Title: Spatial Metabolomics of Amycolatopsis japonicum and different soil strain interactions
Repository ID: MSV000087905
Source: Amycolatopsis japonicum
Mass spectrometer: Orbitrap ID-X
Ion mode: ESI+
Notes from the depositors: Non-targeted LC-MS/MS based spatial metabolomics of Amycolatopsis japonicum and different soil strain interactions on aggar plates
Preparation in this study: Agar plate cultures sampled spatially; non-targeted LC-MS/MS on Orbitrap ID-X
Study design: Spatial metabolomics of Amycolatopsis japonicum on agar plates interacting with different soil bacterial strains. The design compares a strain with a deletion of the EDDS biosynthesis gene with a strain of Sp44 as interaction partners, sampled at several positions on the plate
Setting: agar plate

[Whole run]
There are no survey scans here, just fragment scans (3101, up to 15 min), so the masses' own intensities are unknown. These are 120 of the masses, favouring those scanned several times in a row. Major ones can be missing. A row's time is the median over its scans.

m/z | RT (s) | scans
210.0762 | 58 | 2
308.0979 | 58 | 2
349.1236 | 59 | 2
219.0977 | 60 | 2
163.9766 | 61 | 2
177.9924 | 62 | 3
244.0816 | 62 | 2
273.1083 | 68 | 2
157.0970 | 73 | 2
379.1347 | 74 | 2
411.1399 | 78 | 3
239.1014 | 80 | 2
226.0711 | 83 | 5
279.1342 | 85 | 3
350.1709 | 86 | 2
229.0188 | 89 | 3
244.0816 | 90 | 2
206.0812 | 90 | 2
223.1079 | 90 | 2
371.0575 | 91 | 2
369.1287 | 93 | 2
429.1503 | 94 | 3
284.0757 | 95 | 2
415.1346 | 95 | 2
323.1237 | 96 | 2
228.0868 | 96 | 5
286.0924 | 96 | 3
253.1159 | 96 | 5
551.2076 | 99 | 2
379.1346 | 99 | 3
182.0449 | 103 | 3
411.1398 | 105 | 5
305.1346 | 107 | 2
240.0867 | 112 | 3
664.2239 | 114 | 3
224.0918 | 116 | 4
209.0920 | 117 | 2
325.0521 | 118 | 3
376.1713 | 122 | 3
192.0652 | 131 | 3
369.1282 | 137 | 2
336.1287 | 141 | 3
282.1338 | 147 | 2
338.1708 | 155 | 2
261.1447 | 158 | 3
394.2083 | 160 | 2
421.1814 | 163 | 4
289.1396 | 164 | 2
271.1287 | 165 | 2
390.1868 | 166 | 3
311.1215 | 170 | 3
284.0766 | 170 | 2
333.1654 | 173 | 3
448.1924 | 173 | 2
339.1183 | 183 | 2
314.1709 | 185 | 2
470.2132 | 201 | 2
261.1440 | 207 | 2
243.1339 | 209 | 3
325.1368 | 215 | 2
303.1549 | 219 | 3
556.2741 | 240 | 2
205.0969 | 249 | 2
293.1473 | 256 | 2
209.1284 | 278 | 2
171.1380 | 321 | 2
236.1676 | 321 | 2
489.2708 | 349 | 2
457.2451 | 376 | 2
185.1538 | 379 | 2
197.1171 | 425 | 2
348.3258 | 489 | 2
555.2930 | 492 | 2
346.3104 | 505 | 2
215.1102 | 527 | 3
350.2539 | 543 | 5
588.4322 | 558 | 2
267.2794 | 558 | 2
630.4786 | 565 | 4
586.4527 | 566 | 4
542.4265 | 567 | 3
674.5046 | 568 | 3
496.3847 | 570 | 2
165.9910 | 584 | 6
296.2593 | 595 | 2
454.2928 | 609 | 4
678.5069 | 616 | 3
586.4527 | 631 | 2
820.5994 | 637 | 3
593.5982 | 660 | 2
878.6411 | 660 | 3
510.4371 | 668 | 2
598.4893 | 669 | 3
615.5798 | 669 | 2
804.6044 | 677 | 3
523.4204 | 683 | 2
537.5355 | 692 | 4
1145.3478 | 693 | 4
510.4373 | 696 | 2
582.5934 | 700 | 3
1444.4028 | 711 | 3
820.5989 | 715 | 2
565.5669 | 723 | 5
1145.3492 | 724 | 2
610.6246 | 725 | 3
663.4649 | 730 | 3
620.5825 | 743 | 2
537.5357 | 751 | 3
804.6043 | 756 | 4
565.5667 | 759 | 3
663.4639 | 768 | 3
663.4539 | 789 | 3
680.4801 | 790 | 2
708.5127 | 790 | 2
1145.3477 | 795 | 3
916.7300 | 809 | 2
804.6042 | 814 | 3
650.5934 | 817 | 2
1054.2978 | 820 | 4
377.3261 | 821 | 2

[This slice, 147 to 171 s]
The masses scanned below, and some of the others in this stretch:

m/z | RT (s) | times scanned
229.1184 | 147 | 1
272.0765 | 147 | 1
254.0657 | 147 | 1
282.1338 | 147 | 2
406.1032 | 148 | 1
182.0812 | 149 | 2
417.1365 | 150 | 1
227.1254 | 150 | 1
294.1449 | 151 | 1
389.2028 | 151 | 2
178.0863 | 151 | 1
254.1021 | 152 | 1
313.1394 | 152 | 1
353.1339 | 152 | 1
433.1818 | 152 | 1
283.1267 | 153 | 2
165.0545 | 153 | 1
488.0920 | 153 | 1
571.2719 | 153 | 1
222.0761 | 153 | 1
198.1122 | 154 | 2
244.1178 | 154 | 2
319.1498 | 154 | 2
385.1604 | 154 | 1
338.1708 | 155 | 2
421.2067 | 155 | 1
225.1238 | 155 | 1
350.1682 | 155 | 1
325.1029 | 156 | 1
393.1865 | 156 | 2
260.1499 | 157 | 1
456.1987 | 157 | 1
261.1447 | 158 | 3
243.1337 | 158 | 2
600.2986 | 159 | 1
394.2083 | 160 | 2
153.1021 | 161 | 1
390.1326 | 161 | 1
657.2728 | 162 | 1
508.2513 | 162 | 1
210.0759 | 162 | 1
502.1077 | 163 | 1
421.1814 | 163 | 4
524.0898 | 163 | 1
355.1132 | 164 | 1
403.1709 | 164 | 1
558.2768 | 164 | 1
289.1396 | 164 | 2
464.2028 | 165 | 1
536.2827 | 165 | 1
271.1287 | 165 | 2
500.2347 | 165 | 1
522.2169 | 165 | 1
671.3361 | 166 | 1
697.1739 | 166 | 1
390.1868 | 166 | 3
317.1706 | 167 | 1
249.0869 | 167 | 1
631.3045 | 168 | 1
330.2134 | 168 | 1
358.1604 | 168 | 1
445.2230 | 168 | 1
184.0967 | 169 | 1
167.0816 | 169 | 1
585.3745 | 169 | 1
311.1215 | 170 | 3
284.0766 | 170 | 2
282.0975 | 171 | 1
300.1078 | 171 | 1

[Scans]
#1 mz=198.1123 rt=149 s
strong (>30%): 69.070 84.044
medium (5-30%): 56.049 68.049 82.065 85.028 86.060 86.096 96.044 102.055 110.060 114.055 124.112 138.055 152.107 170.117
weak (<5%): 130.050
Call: Composition C10H16NO3+; not identified further. Likely class: Carboxylic acids and derivatives.
Peak formulas, by exact mass:
- m/z 56.049 C3H6N+
- m/z 68.049 C4H6N+
- m/z 69.070 C5H9+
- m/z 82.065 C5H8N+
- m/z 84.044 C4H6NO+
- m/z 85.028 C4H5O2+
- m/z 86.060 C4H8NO+
- m/z 86.096 C5H12N+
- m/z 96.044 C5H6NO+
- m/z 102.055 C4H8NO2+ loss of C6H8O
- m/z 110.060 C6H8NO+ loss of C4H8O2
- m/z 114.055 C5H8NO2+ loss of C5H8O
- m/z 124.112 C8H14N+ loss of C2H2O3
- m/z 130.050 C5H8NO3+ loss of C5H8
- m/z 138.055 C7H8NO2+ loss of C3H8O
- m/z 152.107 C9H14NO+ loss of CH2O2
- m/z 170.117 C9H16NO2+ loss of CO

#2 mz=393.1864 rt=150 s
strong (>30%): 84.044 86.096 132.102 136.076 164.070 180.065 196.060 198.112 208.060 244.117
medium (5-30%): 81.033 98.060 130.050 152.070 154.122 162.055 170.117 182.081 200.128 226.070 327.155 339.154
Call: Ion C16H29N2O9+, likely [M+H]+ of C16H28N2O9; structure open. Likely class: Carboxylic acids and derivatives.
Peak formulas, by exact mass:
- m/z 81.033 C5H5O+
- m/z 84.044 C4H6NO+
- m/z 86.096 C5H12N+
- m/z 98.060 C5H8NO+
- m/z 130.050 C5H8NO3+
- m/z 132.102 C6H14NO2+
- m/z 136.076 C8H10NO+
- m/z 152.070 C8H10NO2+
- m/z 154.122 C9H16NO+
- m/z 162.055 C9H8NO2+
- m/z 164.070 C9H10NO2+
- m/z 170.117 C9H16NO2+
- m/z 180.065 C9H10NO3+
- m/z 182.081 C9H12NO3+
- m/z 196.060 C9H10NO4+
- m/z 198.112 C10H16NO3+
- m/z 200.128 C10H18NO3+
- m/z 208.060 C10H10NO4+
- m/z 244.117 C11H18NO5+
- m/z 327.155 C15H23N2O6+
- m/z 339.154 C16H23N2O6+ loss of 3 H2O

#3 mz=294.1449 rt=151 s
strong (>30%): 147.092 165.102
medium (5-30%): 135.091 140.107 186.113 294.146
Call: Ion formula probably C14H20N3O4+.
Peak formulas, by exact mass:
- m/z 135.091 C8H11N2+
- m/z 140.107 C8H14NO+
- m/z 147.092 C9H11N2+
- m/z 165.102 C9H13N2O+
- m/z 186.113 C9H16NO3+
- m/z 294.146 C14H20N3O4+ precursor

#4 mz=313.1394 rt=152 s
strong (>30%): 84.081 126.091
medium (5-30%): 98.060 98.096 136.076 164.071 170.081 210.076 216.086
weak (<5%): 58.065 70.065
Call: Ion formula probably C14H21N2O6+.
Peak formulas, by exact mass:
- m/z 58.065 C3H8N+
- m/z 70.065 C4H8N+
- m/z 84.081 C5H10N+
- m/z 98.060 C5H8NO+
- m/z 98.096 C6H12N+
- m/z 126.091 C7H12NO+
- m/z 136.076 C8H10NO+
- m/z 164.071 C9H10NO2+
- m/z 170.081 C8H12NO3+
- m/z 210.076 C10H12NO4+
- m/z 216.086 C9H14NO5+ loss of C5H7NO

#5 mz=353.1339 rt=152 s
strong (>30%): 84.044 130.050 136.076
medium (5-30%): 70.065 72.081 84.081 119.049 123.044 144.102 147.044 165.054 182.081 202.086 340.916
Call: Ion C16H21N2O7+, likely [M+H]+ of C16H20N2O7; structure open. Likely class: Carboxylic acids and derivatives.
Ranked candidates for C16H20N2O7 [M+H]+:
- CC(=O)NC(CCC(=O)NC(Cc1ccc(O)cc1)C(=O)O)C(=O)O (in silico) 0.21
- not listed 0.79
Peak formulas, by exact mass:
- m/z 70.065 C4H8N+
- m/z 72.081 C4H10N+
- m/z 84.044 C4H6NO+
- m/z 84.081 C5H10N+
- m/z 119.049 C8H7O+
- m/z 123.044 C7H7O2+
- m/z 130.050 C5H8NO3+
- m/z 136.076 C8H10NO+
- m/z 144.102 C7H14NO2+
- m/z 147.044 C9H7O2+
- m/z 165.054 C9H9O3+
- m/z 182.081 C9H12NO3+
- m/z 202.086 C12H12NO2+

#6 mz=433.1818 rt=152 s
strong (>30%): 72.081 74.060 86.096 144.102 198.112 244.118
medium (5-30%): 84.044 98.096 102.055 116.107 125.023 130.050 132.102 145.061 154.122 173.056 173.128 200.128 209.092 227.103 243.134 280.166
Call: Ranked ion formulas (unconfirmed): C18H29N2O10+ 0.68. Assuming C18H29N2O10+: fragments: 244.118 C11H18NO5+, 243.134 C11H19N2O4+, 227.103 C10H15N2O4+, 209.092 C10H13N2O3+, 200.128 C10H18NO3+, 198.112 C10H16NO3+, 173.128 C8H17N2O2+, 173.056 C6H9N2O4+, 154.122 C9H16NO+, 145.061 C5H9N2O3+, 144.102 C7H14NO2+, 132.102 C6H14NO2+, 130.050 C5H8NO3+, 125.023 C6H5O3+, 116.107 C6H14NO+, 102.055 C4H8NO2+, 98.096 C6H12N+, 86.096 C5H12N+, 84.044 C4H6NO+, 74.060 C3H8NO+, 72.081 C4H10N+.

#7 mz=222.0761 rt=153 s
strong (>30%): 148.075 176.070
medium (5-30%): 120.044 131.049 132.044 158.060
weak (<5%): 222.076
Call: Level 3: related to the [M+H]+ ion of Indole-3-pyrubate, O=C(O)C(=O)Cc1c[nH]c2ccccc12, with +H2O (+18.0106 Da). That gives C11H12NO4+. The link is tentative.
Peak formulas, by exact mass:
- m/z 120.044 C7H6NO+
- m/z 131.049 C9H7O+ loss of C2H5NO3
- m/z 148.075 C9H10NO+ loss of C2H2O3
- m/z 158.060 C10H8NO+ loss of CH2O2 + H2O
- m/z 176.070 C10H10NO2+ loss of CH2O2
- m/z 222.076 C11H12NO4+ precursor

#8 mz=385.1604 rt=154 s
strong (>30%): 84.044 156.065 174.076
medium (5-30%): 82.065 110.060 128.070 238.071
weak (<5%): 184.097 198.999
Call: Composition C17H25N2O8+; not identified further.
Peak formulas, by exact mass:
- m/z 82.065 C5H8N+
- m/z 84.044 C4H6NO+
- m/z 110.060 C6H8NO+
- m/z 128.070 C6H10NO2+
- m/z 156.065 C7H10NO3+
- m/z 174.076 C7H12NO4+
- m/z 184.097 C9H14NO3+
- m/z 238.071 C11H12NO5+

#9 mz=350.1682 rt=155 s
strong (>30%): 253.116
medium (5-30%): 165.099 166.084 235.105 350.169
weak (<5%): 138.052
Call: Ion C15H25N3NaO5+, likely [M+Na]+ of C15H25N3O5; structure open. Likely class: Carboxylic acids and derivatives.
Ranked candidates for C15H25N3O5 [M+Na]+:
- CC(=O)NCCCCC(NC(C)=O)C(=O)N1CCCC1C(=O)O (in silico) 0.17
- not listed 0.83
Peak formulas, by exact mass:
- m/z 138.052 C5H9NNaO2+
- m/z 165.099 C7H14N2NaO+
- m/z 166.084 C7H13NNaO2+
- m/z 235.105 C10H16N2NaO3+
- m/z 253.116 C10H18N2NaO4+ loss of C5H7NO
- m/z 350.169 C15H25N3NaO5+ precursor

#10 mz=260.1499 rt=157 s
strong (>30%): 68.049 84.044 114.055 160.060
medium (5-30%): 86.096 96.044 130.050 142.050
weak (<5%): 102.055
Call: Ion C12H22NO5+, likely [M+H]+ of C12H21NO5; structure open.
Peak formulas, by exact mass:
- m/z 68.049 C4H6N+
- m/z 84.044 C4H6NO+
- m/z 86.096 C5H12N+
- m/z 96.044 C5H6NO+
- m/z 102.055 C4H8NO2+
- m/z 114.055 C5H8NO2+
- m/z 130.050 C5H8NO3+
- m/z 142.050 C6H8NO3+
- m/z 160.060 C6H10NO4+

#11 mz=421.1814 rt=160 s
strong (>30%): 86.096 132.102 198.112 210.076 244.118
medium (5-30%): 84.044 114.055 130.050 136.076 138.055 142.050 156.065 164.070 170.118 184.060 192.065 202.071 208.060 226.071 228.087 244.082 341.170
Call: Ion C17H29N2O10+, likely [M+H]+ of C17H28N2O10; structure open. Likely class: Carboxylic acids and derivatives.
Peak formulas, by exact mass:
- m/z 84.044 C4H6NO+
- m/z 86.096 C5H12N+
- m/z 114.055 C5H8NO2+
- m/z 130.050 C5H8NO3+
- m/z 132.102 C6H14NO2+
- m/z 136.076 C8H10NO+
- m/z 138.055 C7H8NO2+
- m/z 142.050 C6H8NO3+
- m/z 156.065 C7H10NO3+
- m/z 164.070 C9H10NO2+
- m/z 170.118 C9H16NO2+
- m/z 184.060 C8H10NO4+
- m/z 192.065 C10H10NO3+
- m/z 198.112 C10H16NO3+
- m/z 202.071 C8H12NO5+
- m/z 208.060 C10H10NO4+
- m/z 210.076 C10H12NO4+
- m/z 226.071 C10H12NO5+
- m/z 228.087 C10H14NO5+
- m/z 244.082 C10H14NO6+
- m/z 244.118 C11H18NO5+
- m/z 341.170 C16H25N2O6+ loss of CH4O4

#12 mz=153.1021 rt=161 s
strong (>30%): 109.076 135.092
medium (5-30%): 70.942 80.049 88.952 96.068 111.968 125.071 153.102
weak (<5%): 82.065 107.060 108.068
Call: Composition C8H13N2O+; not identified further. Likely class: Diazines.
Peak formulas, by exact mass:
- m/z 80.049 C5H6N+ loss of C3H7NO
- m/z 82.065 C5H8N+ loss of C3H5NO
- m/z 107.060 C6H7N2+ loss of C2H6O
- m/z 109.076 C6H9N2+ loss of C2H4O
- m/z 125.071 C6H9N2O+ loss of C2H4
- m/z 135.092 C8H11N2+ loss of H2O
- m/z 153.102 C8H13N2O+ precursor

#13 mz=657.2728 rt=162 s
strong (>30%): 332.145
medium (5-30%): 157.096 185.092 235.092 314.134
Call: Composition C27H41N6O13+; not identified further. Likely class: Peptidomimetics.
Peak formulas, by exact mass:
- m/z 157.096 C7H13N2O2+
- m/z 185.092 C8H13N2O3+
- m/z 235.092 C8H15N2O6+
- m/z 314.134 C13H20N3O6+
- m/z 332.145 C13H22N3O7+

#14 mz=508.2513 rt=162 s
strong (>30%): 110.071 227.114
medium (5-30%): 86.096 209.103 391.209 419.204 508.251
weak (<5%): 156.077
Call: Ion C22H34N7O7+, likely [M+H]+ of C22H33N7O7; structure open.
Ranked candidates for C22H33N7O7 [M+H]+:
- CCC(C)C(NC(=O)CNC(=O)C1CCC(=O)N1)C(=O)NC(Cc1cnc[nH]1)C(=O)NC(C)C(=O)O (in silico) 0.21
- not listed 0.79
Peak formulas, by exact mass:
- m/z 86.096 C5H12N+
- m/z 110.071 C5H8N3+
- m/z 156.077 C6H10N3O2+
- m/z 209.103 C9H13N4O2+
- m/z 227.114 C9H15N4O3+
- m/z 391.209 C18H27N6O4+
- m/z 419.204 C19H27N6O5+ loss of C3H7NO2
- m/z 508.251 C22H34N7O7+ precursor

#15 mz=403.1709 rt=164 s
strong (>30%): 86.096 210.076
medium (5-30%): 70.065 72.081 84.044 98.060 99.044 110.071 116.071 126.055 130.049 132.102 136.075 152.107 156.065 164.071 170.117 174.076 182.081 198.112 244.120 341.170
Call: Elutes with scan 11, and together they fit one molecule, C17H28N2O10, as [M+H]+ there and [M+H-H2O]+ here. The ion is then C17H27N2O9+.
Peak formulas, by exact mass:
- m/z 70.065 C4H8N+
- m/z 72.081 C4H10N+
- m/z 84.044 C4H6NO+
- m/z 86.096 C5H12N+
- m/z 98.060 C5H8NO+
- m/z 99.044 C5H7O2+
- m/z 116.071 C5H10NO2+
- m/z 126.055 C6H8NO2+
- m/z 130.049 C5H8NO3+
- m/z 132.102 C6H14NO2+
- m/z 136.075 C8H10NO+
- m/z 152.107 C9H14NO+
- m/z 156.065 C7H10NO3+
- m/z 164.071 C9H10NO2+
- m/z 170.117 C9H16NO2+
- m/z 174.076 C7H12NO4+
- m/z 182.081 C9H12NO3+
- m/z 198.112 C10H16NO3+
- m/z 210.076 C10H12NO4+
- m/z 341.170 C16H25N2O6+ loss of CH2O3

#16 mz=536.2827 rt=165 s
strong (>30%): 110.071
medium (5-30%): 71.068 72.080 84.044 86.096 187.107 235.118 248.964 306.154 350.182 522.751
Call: Ion formula probably C24H38N7O7+.
Peak formulas, by exact mass:
- m/z 84.044 C4H6NO+
- m/z 86.096 C5H12N+
- m/z 110.071 C5H8N3+
- m/z 187.107 C8H15N2O3+
- m/z 306.154 C13H24NO7+
- m/z 350.182 C16H24N5O4+

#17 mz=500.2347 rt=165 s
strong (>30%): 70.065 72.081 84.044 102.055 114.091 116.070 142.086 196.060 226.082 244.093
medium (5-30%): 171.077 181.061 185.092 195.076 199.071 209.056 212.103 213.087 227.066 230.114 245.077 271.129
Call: Ion C21H34N5O9+, likely [M+H]+ of C21H33N5O9; structure open. Likely class: Carboxylic acids and derivatives.
Ranked candidates for C21H33N5O9 [M+H]+:
- CC(=O)NC(C(=O)NC(CCC(=O)O)C(=O)NC(CC(N)=O)C(=O)N1CCCC1C(=O)O)C(C)C (in silico) 0.16
- not listed 0.84
Peak formulas, by exact mass:
- m/z 70.065 C4H8N+
- m/z 72.081 C4H10N+
- m/z 84.044 C4H6NO+
- m/z 102.055 C4H8NO2+
- m/z 114.091 C6H12NO+
- m/z 116.070 C5H10NO2+
- m/z 142.086 C7H12NO2+
- m/z 171.077 C7H11N2O3+
- m/z 181.061 C8H9N2O3+
- m/z 185.092 C8H13N2O3+
- m/z 195.076 C9H11N2O3+
- m/z 196.060 C9H10NO4+
- m/z 199.071 C8H11N2O4+
- m/z 209.056 C9H9N2O4+
- m/z 212.103 C9H14N3O3+
- m/z 213.087 C9H13N2O4+
- m/z 226.082 C9H12N3O4+
- m/z 227.066 C9H11N2O5+
- m/z 230.114 C9H16N3O4+
- m/z 244.093 C9H14N3O5+
- m/z 245.077 C9H13N2O6+
- m/z 271.129 C12H19N2O5+

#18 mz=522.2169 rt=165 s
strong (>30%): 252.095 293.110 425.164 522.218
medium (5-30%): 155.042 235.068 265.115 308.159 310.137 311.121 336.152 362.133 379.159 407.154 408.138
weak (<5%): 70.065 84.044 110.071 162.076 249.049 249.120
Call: Appears at about the same time as scan 17, and together they fit one molecule, C21H33N5O9, as [M+H]+ there and [M+Na]+ here. The ion is then C21H33N5NaO9+.
Peak formulas, by exact mass:
- m/z 70.065 C4H8N+
- m/z 84.044 C4H6NO+
- m/z 110.071 C5H8N3+
- m/z 235.068 C9H12N2NaO4+
- m/z 249.049 C11H9N2O5+
- m/z 249.120 C8H17N4O5+
- m/z 252.095 C9H15N3NaO4+
- m/z 265.115 C11H18N2NaO4+
- m/z 293.110 C12H18N2NaO5+
- m/z 308.159 C13H23N3NaO4+
- m/z 310.137 C12H21N3NaO5+
- m/z 311.121 C12H20N2NaO6+
- m/z 336.152 C14H23N3NaO5+
- m/z 362.133 C15H21N3NaO6+
- m/z 379.159 C15H24N4NaO6+
- m/z 407.154 C16H24N4NaO7+
- m/z 408.138 C16H23N3NaO8+
- m/z 425.164 C16H26N4NaO8+ loss of C5H7NO
- m/z 522.218 C21H33N5NaO9+ precursor

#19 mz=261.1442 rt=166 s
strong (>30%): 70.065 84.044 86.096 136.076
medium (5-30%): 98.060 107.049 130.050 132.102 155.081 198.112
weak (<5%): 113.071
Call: Composition C11H21N2O5+; not identified further. Likely class: Carboxylic acids and derivatives.
Peak formulas, by exact mass:
- m/z 70.065 C4H8N+
- m/z 84.044 C4H6NO+
- m/z 86.096 C5H12N+
- m/z 98.060 C5H8NO+
- m/z 107.049 C7H7O+
- m/z 113.071 C5H9N2O+
- m/z 130.050 C5H8NO3+
- m/z 132.102 C6H14NO2+
- m/z 136.076 C8H10NO+
- m/z 155.081 C7H11N2O2+
- m/z 198.112 C10H16NO3+ loss of CH5NO2

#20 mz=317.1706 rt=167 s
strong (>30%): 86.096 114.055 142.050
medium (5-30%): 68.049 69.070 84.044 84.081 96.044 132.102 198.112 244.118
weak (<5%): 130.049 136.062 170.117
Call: Ion C14H25N2O6+, likely [M+H]+ of C14H24N2O6; structure open. Likely class: Carboxylic acids and derivatives.
Peak formulas, by exact mass:
- m/z 68.049 C4H6N+
- m/z 69.070 C5H9+
- m/z 84.044 C4H6NO+
- m/z 84.081 C5H10N+
- m/z 86.096 C5H12N+
- m/z 96.044 C5H6NO+
- m/z 114.055 C5H8NO2+
- m/z 130.049 C5H8NO3+
- m/z 132.102 C6H14NO2+
- m/z 142.050 C6H8NO3+
- m/z 170.117 C9H16NO2+
- m/z 198.112 C10H16NO3+
- m/z 244.118 C11H18NO5+ loss of C3H7NO

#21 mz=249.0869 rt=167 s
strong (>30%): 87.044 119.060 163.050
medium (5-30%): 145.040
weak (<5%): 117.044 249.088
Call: Composition C12H13N2O4+; not identified further.
Peak formulas, by exact mass:
- m/z 87.044 C4H7O2+
- m/z 117.044 C7H5N2+
- m/z 119.060 C7H7N2+
- m/z 145.040 C8H5N2O+
- m/z 163.050 C8H7N2O2+ loss of C4H6O2
- m/z 249.088 C12H13N2O4+ precursor

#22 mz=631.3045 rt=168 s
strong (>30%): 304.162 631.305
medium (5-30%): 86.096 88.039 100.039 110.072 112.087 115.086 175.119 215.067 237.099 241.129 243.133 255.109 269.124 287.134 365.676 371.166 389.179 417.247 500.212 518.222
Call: Small ions: 115.086 C5H11N2O+, 112.087 C5H10N3+, 100.039 C4H6NO2+, 88.039 C3H6NO2+, 86.096 C5H12N+. Often a marker: 86.096 (leucine or isoleucine immonium); isomers are possible.

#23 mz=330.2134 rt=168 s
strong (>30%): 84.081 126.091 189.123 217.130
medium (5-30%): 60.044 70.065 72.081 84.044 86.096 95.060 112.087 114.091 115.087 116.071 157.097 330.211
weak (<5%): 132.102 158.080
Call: Ion C14H28N5O4+, likely [M+H]+ of C14H27N5O4; structure open.
Peak formulas, by exact mass:
- m/z 60.044 C2H6NO+
- m/z 70.065 C4H8N+
- m/z 72.081 C4H10N+
- m/z 84.044 C4H6NO+
- m/z 84.081 C5H10N+
- m/z 86.096 C5H12N+
- m/z 95.060 C5H7N2+
- m/z 112.087 C5H10N3+
- m/z 114.091 C6H12NO+
- m/z 115.087 C5H11N2O+
- m/z 116.071 C5H10NO2+
- m/z 126.091 C7H12NO+
- m/z 132.102 C6H14NO2+
- m/z 157.097 C7H13N2O2+
- m/z 189.123 C8H17N2O3+
- m/z 217.130 C8H17N4O3+
- m/z 330.211 C14H28N5O4+ precursor

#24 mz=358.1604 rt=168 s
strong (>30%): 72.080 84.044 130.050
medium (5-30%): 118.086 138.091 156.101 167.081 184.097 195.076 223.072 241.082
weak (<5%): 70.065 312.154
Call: Composition C15H24N3O7+; not identified further. Likely class: Carboxylic acids and derivatives.
Peak formulas, by exact mass:
- m/z 70.065 C4H8N+
- m/z 72.080 C4H10N+
- m/z 84.044 C4H6NO+
- m/z 118.086 C5H12NO2+
- m/z 130.050 C5H8NO3+
- m/z 138.091 C8H12NO+
- m/z 156.101 C8H14NO2+
- m/z 167.081 C8H11N2O2+
- m/z 184.097 C9H14NO3+
- m/z 195.076 C9H11N2O3+
- m/z 223.072 C10H11N2O4+
- m/z 241.082 C10H13N2O5+
- m/z 312.154 C14H22N3O5+ loss of CH2O2

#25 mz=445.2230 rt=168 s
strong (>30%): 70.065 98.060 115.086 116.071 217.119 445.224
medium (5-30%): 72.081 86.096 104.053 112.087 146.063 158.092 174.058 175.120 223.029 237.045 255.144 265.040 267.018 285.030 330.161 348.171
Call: Ranked ion formulas (unconfirmed): C18H33N6O5S+ 0.12. Small ions: 158.092 C6H12N3O2+, 116.071 C5H10NO2+, 115.086 C5H11N2O+, 112.087 C5H10N3+, 98.060 C5H8NO+, 86.096 C5H12N+, 72.081 C4H10N+, 70.065 C4H8N+. Often a marker: 86.096 (leucine or isoleucine immonium), 70.065 (proline immonium); isomers are possible.

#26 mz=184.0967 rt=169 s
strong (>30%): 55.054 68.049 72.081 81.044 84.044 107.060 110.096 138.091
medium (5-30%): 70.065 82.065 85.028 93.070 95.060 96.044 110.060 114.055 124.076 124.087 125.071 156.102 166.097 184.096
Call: Composition C9H14NO3+; not identified further.
Peak formulas, by exact mass:
- m/z 55.054 C4H7+
- m/z 68.049 C4H6N+
- m/z 70.065 C4H8N+
- m/z 72.081 C4H10N+
- m/z 82.065 C5H8N+
- m/z 84.044 C4H6NO+
- m/z 85.028 C4H5O2+ loss of C5H9NO
- m/z 93.070 C7H9+ loss of C2H5NO3
- m/z 96.044 C5H6NO+ loss of C4H8O2
- m/z 110.060 C6H8NO+ loss of C3H6O2
- m/z 110.096 C7H12N+ loss of C2H2O3
- m/z 114.055 C5H8NO2+ loss of C4H6O
- m/z 124.076 C7H10NO+ loss of C2H4O2
- m/z 138.091 C8H12NO+ loss of CH2O2
- m/z 156.102 C8H14NO2+ loss of CO
- m/z 184.096 C9H14NO3+ precursor

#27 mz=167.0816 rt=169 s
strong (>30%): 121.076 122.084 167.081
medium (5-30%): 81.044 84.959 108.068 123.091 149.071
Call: Ion C8H11N2O2+, likely [M+H]+ of C8H10N2O2; structure open.
Peak formulas, by exact mass:
- m/z 81.044 C4H5N2+ loss of C4H6O2
- m/z 108.068 C6H8N2+•
- m/z 121.076 C7H9N2+ loss of CH2O2
- m/z 122.084 C7H10N2+•
- m/z 123.091 C7H11N2+ loss of CO2
- m/z 149.071 C8H9N2O+ loss of H2O
- m/z 167.081 C8H11N2O2+ precursor

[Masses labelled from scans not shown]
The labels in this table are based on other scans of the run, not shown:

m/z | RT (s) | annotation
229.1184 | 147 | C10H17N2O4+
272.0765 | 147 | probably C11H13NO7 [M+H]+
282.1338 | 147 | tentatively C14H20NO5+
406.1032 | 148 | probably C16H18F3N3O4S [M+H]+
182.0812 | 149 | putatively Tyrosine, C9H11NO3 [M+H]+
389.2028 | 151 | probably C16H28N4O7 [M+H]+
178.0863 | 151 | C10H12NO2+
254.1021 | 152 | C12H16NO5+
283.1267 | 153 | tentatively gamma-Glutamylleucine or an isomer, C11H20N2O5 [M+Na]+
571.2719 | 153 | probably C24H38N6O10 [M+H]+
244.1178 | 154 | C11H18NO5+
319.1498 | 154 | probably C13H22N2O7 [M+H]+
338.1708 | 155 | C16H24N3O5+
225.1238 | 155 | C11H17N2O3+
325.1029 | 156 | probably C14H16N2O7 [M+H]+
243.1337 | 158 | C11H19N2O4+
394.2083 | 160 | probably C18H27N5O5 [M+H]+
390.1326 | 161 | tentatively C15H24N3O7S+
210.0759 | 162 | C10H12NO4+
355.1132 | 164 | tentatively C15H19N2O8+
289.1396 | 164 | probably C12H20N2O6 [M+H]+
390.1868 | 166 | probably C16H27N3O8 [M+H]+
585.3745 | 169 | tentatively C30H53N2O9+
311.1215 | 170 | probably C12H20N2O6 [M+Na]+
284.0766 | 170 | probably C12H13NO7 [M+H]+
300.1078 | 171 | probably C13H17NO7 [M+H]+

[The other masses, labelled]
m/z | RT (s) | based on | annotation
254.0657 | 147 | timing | probably [M+H-H2O]+ of the molecule that gives 272.0765 (C11H13NO7)
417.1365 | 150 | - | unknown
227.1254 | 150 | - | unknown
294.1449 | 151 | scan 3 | tentatively C14H20N3O4+
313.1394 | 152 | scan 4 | tentatively C14H21N2O6+
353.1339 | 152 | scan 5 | probably C16H20N2O7 [M+H]+
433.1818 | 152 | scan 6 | unknown
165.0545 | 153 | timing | probably [M+H-NH3]+ of the molecule that gives 182.0812 (putatively Tyrosine)
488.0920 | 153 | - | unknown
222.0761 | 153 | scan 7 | C11H12NO4+
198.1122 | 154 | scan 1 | C10H16NO3+
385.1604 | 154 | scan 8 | C17H25N2O8+
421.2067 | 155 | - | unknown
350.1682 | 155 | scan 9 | probably C15H25N3O5 [M+Na]+
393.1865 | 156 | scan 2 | probably C16H28N2O9 [M+H]+
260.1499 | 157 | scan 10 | probably C12H21NO5 [M+H]+
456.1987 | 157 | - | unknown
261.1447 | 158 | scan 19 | C11H21N2O5+
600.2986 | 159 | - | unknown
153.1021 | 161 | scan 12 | C8H13N2O+
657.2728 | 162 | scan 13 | C27H41N6O13+
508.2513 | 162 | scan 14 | probably C22H33N7O7 [M+H]+
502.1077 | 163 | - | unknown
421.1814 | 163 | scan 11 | probably C17H28N2O10 [M+H]+
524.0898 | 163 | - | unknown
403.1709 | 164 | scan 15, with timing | probably [M+H-H2O]+ of the molecule that gives 421.1814 (C17H28N2O10)
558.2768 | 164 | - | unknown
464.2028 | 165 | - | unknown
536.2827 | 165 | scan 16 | tentatively C24H38N7O7+
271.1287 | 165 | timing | probably [M+H-H2O]+ of the molecule that gives 289.1396 (C12H20N2O6)
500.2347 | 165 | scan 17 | probably C21H33N5O9 [M+H]+
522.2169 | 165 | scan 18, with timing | probably [M+Na]+ of the molecule that gives 500.2347 (C21H33N5O9)
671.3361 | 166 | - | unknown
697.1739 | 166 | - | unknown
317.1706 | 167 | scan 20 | probably C14H24N2O6 [M+H]+
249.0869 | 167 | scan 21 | C12H13N2O4+
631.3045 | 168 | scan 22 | unknown
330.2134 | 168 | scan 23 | probably C14H27N5O4 [M+H]+
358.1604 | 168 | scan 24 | C15H24N3O7+
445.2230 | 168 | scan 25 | unknown
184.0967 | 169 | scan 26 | C9H14NO3+
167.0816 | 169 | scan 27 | probably C8H10N2O2 [M+H]+
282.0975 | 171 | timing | probably [M+H-H2O]+ of the molecule that gives 300.1078 (C13H17NO7)

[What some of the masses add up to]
- At 147 s, 2 masses probably come from one molecule, C11H13NO7: 272.0765 [M+H]+ and 254.0657 [M+H-H2O]+.
- At 149 s, 2 masses probably come from one molecule, putatively Tyrosine (C9H11NO3): 182.0812 [M+H]+ and 165.0545 [M+H-NH3]+.
- At 163 s, 2 masses probably come from one molecule, C17H28N2O10: 421.1814 [M+H]+ and 403.1709 [M+H-H2O]+.
- At 164 s, 2 masses probably come from one molecule, C12H20N2O6: 289.1396 [M+H]+ and 271.1287 [M+H-H2O]+.
- At 165 s, 2 masses probably come from one molecule, C21H33N5O9: 500.2347 [M+H]+ and 522.2169 [M+Na]+.
- At 171 s, 2 masses probably come from one molecule, C13H17NO7: 300.1078 [M+H]+ and 282.0975 [M+H-H2O]+.